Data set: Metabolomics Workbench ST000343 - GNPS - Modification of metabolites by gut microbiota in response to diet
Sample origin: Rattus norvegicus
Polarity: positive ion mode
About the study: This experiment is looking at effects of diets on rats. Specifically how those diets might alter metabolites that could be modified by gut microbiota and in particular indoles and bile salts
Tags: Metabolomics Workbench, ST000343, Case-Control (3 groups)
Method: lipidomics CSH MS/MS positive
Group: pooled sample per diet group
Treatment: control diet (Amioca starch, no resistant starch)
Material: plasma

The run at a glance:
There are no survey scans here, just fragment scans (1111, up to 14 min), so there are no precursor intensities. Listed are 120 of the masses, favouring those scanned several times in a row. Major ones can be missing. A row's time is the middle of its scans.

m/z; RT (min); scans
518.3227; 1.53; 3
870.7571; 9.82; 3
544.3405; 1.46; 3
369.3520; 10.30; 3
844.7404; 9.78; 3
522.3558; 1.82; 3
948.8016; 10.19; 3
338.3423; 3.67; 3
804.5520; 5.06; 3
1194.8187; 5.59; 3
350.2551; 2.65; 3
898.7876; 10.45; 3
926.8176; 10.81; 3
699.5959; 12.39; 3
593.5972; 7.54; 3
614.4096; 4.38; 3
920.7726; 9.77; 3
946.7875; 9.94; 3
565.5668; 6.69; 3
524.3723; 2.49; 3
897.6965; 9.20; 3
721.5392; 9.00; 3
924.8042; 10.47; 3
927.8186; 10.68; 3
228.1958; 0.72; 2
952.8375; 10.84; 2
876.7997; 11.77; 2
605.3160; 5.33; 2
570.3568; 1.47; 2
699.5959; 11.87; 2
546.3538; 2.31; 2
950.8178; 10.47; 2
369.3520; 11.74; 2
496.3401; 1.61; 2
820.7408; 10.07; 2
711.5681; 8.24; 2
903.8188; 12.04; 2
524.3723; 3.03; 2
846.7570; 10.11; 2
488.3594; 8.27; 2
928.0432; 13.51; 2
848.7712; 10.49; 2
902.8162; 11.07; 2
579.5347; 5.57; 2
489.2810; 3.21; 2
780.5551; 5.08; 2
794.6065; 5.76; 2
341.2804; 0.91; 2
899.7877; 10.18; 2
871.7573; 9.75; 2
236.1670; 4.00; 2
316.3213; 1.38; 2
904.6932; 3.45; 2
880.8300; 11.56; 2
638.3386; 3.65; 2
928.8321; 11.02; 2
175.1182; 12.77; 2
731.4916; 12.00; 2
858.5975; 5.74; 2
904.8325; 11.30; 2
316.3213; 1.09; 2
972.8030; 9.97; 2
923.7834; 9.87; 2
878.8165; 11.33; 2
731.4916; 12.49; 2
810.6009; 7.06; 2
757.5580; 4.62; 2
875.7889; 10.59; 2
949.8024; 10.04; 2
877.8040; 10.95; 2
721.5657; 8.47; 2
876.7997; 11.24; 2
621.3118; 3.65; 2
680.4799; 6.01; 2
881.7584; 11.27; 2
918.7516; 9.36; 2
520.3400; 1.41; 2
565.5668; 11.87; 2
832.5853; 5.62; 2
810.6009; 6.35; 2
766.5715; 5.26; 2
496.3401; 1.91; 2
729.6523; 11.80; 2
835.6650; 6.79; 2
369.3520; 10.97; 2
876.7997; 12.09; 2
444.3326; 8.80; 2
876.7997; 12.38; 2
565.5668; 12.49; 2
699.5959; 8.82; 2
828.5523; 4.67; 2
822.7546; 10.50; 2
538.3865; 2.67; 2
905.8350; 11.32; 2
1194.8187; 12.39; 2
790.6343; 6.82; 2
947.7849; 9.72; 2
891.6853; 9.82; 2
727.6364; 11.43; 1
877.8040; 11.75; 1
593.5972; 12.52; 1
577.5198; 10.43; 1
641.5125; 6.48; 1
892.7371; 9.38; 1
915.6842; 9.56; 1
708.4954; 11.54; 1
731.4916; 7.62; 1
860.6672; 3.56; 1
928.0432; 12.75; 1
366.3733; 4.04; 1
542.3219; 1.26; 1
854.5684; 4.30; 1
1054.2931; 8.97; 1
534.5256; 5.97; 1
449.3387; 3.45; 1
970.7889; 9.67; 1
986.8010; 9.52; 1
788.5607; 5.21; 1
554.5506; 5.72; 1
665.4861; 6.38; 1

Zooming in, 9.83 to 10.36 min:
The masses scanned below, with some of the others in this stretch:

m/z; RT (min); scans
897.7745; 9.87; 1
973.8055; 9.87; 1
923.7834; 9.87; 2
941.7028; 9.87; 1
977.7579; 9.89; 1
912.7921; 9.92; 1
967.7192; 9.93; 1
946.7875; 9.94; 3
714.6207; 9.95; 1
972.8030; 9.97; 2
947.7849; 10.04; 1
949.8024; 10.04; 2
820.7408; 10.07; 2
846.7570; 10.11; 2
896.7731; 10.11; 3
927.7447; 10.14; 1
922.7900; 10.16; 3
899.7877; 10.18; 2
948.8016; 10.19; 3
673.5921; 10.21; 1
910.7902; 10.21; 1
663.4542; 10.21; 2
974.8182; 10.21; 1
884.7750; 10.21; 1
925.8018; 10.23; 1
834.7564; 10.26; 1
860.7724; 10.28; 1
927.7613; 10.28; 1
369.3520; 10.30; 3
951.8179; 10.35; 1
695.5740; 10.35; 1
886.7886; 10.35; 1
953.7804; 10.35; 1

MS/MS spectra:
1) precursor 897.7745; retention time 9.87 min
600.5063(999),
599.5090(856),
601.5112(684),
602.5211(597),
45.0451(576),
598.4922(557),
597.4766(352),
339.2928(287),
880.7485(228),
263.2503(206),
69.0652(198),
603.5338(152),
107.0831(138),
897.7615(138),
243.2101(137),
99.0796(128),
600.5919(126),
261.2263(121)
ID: Ion formula C57H102NO6+; adduct and structure open. What was isolated is the M+1 isotope of that ion.

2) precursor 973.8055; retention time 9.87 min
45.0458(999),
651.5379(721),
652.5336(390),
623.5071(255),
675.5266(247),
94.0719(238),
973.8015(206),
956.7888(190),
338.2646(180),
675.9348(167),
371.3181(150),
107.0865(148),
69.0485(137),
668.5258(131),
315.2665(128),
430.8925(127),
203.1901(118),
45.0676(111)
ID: Ion formula C63H106NO6+; adduct and structure open. What was isolated is the M+1 isotope of that ion.

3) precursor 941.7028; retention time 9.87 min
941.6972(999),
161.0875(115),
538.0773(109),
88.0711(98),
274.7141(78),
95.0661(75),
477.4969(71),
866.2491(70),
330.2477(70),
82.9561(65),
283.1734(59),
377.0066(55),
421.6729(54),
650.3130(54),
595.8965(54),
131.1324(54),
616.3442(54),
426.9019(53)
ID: Ion formula probably C59H98KO6+. Another ion of the same compound would help confirm this.

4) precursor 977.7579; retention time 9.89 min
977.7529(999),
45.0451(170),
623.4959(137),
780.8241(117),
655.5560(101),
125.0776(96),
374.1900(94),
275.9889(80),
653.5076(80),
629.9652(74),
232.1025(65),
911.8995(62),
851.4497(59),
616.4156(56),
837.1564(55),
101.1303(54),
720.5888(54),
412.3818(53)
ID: Ion formula probably C63H102NaO6+.

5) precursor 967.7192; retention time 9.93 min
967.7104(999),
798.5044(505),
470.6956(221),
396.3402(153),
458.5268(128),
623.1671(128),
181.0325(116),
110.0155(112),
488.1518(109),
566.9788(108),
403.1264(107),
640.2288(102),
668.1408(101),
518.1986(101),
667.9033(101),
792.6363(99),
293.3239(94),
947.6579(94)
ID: Ion formula probably C61H100KO6+. Another ion of the same compound would help confirm this. Some main peaks are unassigned, so the spectrum may be mixed.

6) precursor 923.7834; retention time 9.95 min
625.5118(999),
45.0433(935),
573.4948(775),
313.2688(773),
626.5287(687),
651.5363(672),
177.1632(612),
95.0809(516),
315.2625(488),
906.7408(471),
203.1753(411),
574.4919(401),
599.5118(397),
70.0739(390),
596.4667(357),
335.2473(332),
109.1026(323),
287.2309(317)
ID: No confident formula. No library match.

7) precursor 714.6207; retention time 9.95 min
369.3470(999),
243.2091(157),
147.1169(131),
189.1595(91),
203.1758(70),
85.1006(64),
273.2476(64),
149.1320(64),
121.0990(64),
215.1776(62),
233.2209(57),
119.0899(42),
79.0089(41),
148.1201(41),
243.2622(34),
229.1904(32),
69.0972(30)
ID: Ion formula C49H80NO2+; adduct and structure open. Some main peaks are unassigned, so the spectrum may be mixed.

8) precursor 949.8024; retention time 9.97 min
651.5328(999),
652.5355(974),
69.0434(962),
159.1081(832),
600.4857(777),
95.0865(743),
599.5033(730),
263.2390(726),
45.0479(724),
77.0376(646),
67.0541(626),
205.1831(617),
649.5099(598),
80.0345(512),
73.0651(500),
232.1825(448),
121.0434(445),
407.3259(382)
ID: Ion formula probably C61H106NO6+. What was isolated is the M+1 isotope of that ion.

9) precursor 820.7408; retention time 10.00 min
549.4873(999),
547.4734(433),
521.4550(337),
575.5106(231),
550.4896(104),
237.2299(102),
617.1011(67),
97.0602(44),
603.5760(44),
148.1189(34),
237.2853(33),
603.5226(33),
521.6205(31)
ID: Ion formula C51H98NO6+; adduct and structure open. (p = 0.95). Likely class: Glycerolipids. This scan alone may not settle the call.
Peak assignments:
- 521.4550 C33H61O4+
- 549.4873 C35H65O4+

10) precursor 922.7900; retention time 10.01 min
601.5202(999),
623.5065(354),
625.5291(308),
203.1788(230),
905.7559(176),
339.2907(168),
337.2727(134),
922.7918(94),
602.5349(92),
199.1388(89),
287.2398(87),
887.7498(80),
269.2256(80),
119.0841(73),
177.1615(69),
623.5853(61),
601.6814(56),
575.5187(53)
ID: Ion formula C59H104NO6+; adduct and structure open. (p = 0.97). Likely class: Glycerolipids.
Peak assignments:
- 203.1788 C15H23+
- 269.2256 C20H29+
- 337.2727 C21H37O3+
- 339.2907 C24H37N+•
- 575.5187 C41H67O+
- 601.5202 C42H67NO+•
- 602.5349 C35H72NO6+
- 905.7559 C59H101O6+ loss of NH3
- 922.7918 C59H104NO6+ precursor

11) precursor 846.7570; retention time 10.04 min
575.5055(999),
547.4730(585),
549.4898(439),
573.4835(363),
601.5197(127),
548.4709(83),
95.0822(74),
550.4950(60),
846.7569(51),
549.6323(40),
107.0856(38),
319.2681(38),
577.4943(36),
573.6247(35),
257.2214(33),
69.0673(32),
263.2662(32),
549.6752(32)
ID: Lipid: TG 50:3 (C53H96O6, [M+NH4]+).
Peak assignments:
- 601.5197 C39H69O4+
- 846.7569 C53H100NO6+ precursor

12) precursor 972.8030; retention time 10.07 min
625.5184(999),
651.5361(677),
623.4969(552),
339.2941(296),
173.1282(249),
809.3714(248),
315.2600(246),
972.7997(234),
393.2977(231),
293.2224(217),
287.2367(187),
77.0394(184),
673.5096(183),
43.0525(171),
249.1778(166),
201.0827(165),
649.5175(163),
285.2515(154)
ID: Ion formula C63H106NO6+; adduct and structure open.

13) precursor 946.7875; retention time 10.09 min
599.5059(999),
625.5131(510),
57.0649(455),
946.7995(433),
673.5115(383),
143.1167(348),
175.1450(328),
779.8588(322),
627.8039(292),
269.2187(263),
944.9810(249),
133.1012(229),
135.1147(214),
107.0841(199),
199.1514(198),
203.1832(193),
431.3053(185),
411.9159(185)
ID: Ion formula C61H104NO6+; adduct and structure open.

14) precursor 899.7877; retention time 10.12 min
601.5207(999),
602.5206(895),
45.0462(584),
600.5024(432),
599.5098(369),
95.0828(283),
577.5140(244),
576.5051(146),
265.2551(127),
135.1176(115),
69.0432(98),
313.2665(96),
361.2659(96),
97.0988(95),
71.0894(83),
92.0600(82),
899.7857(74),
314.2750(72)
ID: Ion formula C57H104NO6+; adduct and structure open. What was isolated is the M+1 isotope of that ion.

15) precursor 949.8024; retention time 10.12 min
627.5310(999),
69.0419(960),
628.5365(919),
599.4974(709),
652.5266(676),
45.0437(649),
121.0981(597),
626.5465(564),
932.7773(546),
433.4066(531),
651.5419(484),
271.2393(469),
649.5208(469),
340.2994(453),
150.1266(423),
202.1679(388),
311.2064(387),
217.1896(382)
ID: Ion formula probably C61H106NO6+. What was isolated is the M+1 isotope of that ion.

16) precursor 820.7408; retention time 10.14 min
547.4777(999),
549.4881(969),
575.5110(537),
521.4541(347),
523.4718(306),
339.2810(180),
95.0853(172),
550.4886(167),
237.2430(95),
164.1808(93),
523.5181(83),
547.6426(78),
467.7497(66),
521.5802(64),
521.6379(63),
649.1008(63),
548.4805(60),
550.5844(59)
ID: Ion formula C51H98NO6+; adduct and structure open. (p = 0.99).
Peak assignments:
- 95.0853 C7H11+
- 521.4541 C33H61O4+
- 523.4718 C33H63O4+
- 549.4881 C35H65O4+

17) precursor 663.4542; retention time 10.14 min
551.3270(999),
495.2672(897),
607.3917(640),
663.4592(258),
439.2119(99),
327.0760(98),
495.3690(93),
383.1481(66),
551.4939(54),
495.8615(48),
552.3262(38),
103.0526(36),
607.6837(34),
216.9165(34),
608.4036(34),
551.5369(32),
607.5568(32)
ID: Likely Tris(2,4-di-tert-butylphenyl)phosphate, CC(C)(C)c1ccc(OP(=O)(Oc2ccc(C(C)(C)C)cc2C(C)(C)C)Oc2ccc(C(C)(C)C)cc2C(C)(C)C)c(C(C)(C)C)c1 (C42H63O4P, [M+H]+). This scan alone may not settle the call. (p = 0.74).
Peak assignments:
- 327.0760 C18H16O4P+
- 551.3270 C34H48O4P+ loss of C8H16
- 607.3917 C38H56O4P+ loss of C4H8
- 663.4592 C42H64O4P+ precursor
Possible structures for C42H63O4P [M+H]+ (probability):
- Tris(2,4-di-tert-butylphenyl)phosphate, CC(C)(C)c1ccc(OP(=O)(Oc2ccc(C(C)(C)C)cc2C(C)(C)C)Oc2ccc(C(C)(C)C)cc2C(C)(C)C)c(C(C)(C)C)c1 74%
- tris(3,5-ditert-butylphenyl) phosphate, CC(C)(C)c1cc(OP(=O)(Oc2cc(C(C)(C)C)cc(C(C)(C)C)c2)Oc2cc(C(C)(C)C)cc(C(C)(C)C)c2)cc(C(C)(C)C)c1 4%
- other 22%

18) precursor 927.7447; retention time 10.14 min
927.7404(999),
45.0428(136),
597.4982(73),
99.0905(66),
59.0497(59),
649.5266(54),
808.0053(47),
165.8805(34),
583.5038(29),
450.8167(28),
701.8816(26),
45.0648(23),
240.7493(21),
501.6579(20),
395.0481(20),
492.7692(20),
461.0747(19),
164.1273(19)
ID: Ion formula probably C59H100NaO6+. Another ion of the same compound would help confirm this.

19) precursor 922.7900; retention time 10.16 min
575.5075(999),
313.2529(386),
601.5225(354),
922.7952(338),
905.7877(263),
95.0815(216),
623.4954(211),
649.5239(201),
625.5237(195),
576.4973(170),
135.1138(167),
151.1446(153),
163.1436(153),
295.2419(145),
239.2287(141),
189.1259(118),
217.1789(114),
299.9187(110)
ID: Ion formula probably C59H104NO6+.

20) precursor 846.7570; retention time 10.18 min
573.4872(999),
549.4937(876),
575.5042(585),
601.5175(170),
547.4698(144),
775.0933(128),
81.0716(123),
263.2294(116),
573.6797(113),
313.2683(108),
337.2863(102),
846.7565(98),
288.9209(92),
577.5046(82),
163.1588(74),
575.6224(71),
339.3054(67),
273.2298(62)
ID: Level 3: TG 50:3 | C53H96O6 | [M+NH4]+. Sum composition; the individual chains are not resolved.
Peak assignments:
- 547.4698 C35H63O4+
- 573.4872 C37H65O4+
- 601.5175 C39H69O4+
- 846.7565 C53H100NO6+ precursor

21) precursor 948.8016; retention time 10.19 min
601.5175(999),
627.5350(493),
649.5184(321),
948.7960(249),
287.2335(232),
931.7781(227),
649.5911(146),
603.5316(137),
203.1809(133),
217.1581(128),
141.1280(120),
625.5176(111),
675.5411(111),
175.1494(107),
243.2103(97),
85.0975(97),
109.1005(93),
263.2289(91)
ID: Ion formula C61H106NO6+; adduct and structure open. (p = 1.00).
Peak assignments:
- 109.1005 C8H13+
- 217.1581 C15H21O+
- 243.2103 C18H27+
- 601.5175 C39H69O4+
- 603.5316 C39H71O4+
- 625.5176 C41H69O4+
- 649.5184 C43H69O4+
- 649.5911 C45H77O2+
- 675.5411 C41H73NO6+•
- 948.7960 C61H106NO6+ precursor

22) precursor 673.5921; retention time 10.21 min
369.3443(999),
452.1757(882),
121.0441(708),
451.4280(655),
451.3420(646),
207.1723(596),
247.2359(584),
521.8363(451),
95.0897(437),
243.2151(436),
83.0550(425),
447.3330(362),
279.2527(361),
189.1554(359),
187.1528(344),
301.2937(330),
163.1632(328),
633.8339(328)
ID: Ion formula probably C47H77O2+. Some main peaks are unassigned, so the spectrum may be mixed.

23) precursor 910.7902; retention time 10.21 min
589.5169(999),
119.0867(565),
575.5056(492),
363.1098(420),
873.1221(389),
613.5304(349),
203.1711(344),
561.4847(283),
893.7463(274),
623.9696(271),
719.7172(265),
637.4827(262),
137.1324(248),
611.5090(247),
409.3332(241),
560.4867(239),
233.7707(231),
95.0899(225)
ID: Ion formula probably C58H104NO6+. This scan alone may not settle the call.

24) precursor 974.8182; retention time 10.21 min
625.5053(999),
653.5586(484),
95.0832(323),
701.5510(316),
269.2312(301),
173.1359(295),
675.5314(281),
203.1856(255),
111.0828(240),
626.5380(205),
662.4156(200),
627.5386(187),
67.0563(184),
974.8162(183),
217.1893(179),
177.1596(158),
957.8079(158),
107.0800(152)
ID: Ion formula C63H108NO6+; adduct and structure open.

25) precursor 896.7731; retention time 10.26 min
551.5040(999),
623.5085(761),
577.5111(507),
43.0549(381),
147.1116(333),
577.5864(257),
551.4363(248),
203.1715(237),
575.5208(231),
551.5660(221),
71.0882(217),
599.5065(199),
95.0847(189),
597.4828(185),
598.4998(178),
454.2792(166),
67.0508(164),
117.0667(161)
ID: Ion formula C57H102NO6+; adduct and structure open. This scan alone may not settle the call.

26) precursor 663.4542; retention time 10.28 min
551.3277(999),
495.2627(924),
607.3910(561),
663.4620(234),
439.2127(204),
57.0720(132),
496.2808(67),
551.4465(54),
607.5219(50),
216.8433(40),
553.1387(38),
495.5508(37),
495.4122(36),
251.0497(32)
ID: Likely Tris(2,4-di-tert-butylphenyl)phosphate, CC(C)(C)c1ccc(OP(=O)(Oc2ccc(C(C)(C)C)cc2C(C)(C)C)Oc2ccc(C(C)(C)C)cc2C(C)(C)C)c(C(C)(C)C)c1 (C42H63O4P, [M+H]+). (p = 0.90).
Peak assignments:
- 495.2627 C30H40O4P+ loss of C12H24
- 551.3277 C34H48O4P+ loss of C8H16
- 607.3910 C38H56O4P+ loss of C4H8
Possible structures for C42H63O4P [M+H]+ (probability):
- Tris(2,4-di-tert-butylphenyl)phosphate, CC(C)(C)c1ccc(OP(=O)(Oc2ccc(C(C)(C)C)cc2C(C)(C)C)Oc2ccc(C(C)(C)C)cc2C(C)(C)C)c(C(C)(C)C)c1 90%
- other 10%

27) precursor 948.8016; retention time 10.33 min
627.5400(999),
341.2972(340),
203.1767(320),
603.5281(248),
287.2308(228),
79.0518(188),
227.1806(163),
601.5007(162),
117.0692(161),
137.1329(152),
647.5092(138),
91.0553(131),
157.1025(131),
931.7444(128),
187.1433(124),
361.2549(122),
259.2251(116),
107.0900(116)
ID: Ion formula C61H106NO6+; adduct and structure open.

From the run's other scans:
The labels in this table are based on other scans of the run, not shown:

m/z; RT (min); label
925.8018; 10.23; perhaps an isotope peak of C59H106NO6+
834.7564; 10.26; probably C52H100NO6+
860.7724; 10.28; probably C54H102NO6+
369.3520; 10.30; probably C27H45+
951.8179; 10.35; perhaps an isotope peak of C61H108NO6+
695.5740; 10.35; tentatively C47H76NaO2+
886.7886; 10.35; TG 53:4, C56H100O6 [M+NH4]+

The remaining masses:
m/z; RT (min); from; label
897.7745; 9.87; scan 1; perhaps an isotope peak of C57H102NO6+
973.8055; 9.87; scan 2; perhaps an isotope peak of C63H106NO6+
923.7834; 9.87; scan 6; unknown
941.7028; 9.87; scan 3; tentatively C59H98KO6+
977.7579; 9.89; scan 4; tentatively C63H102NaO6+
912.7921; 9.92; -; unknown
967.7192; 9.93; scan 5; tentatively C61H100KO6+ (the spectrum may be mixed)
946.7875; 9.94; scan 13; probably C61H104NO6+
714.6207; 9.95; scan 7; probably C49H80NO2+ (the spectrum may be mixed)
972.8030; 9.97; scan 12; probably C63H106NO6+
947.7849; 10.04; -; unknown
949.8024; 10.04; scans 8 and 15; perhaps an isotope peak of C61H106NO6+
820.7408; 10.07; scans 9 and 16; probably C51H98NO6+
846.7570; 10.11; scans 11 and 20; TG 50:3, C53H96O6 [M+NH4]+
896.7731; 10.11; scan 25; probably C57H102NO6+
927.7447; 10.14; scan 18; tentatively C59H100NaO6+
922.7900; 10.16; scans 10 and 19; C59H104NO6+
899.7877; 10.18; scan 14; perhaps an isotope peak of C57H104NO6+
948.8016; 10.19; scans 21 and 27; C61H106NO6+
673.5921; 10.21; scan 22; tentatively C47H77O2+ (the spectrum may be mixed)
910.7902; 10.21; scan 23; tentatively C58H104NO6+
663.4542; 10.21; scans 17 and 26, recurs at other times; likely Tris(2,4-di-tert-butylphenyl)phosphate, C42H63O4P [M+H]+, usually a lab contaminant (perhaps background, or a peak's tail)
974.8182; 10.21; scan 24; probably C63H108NO6+
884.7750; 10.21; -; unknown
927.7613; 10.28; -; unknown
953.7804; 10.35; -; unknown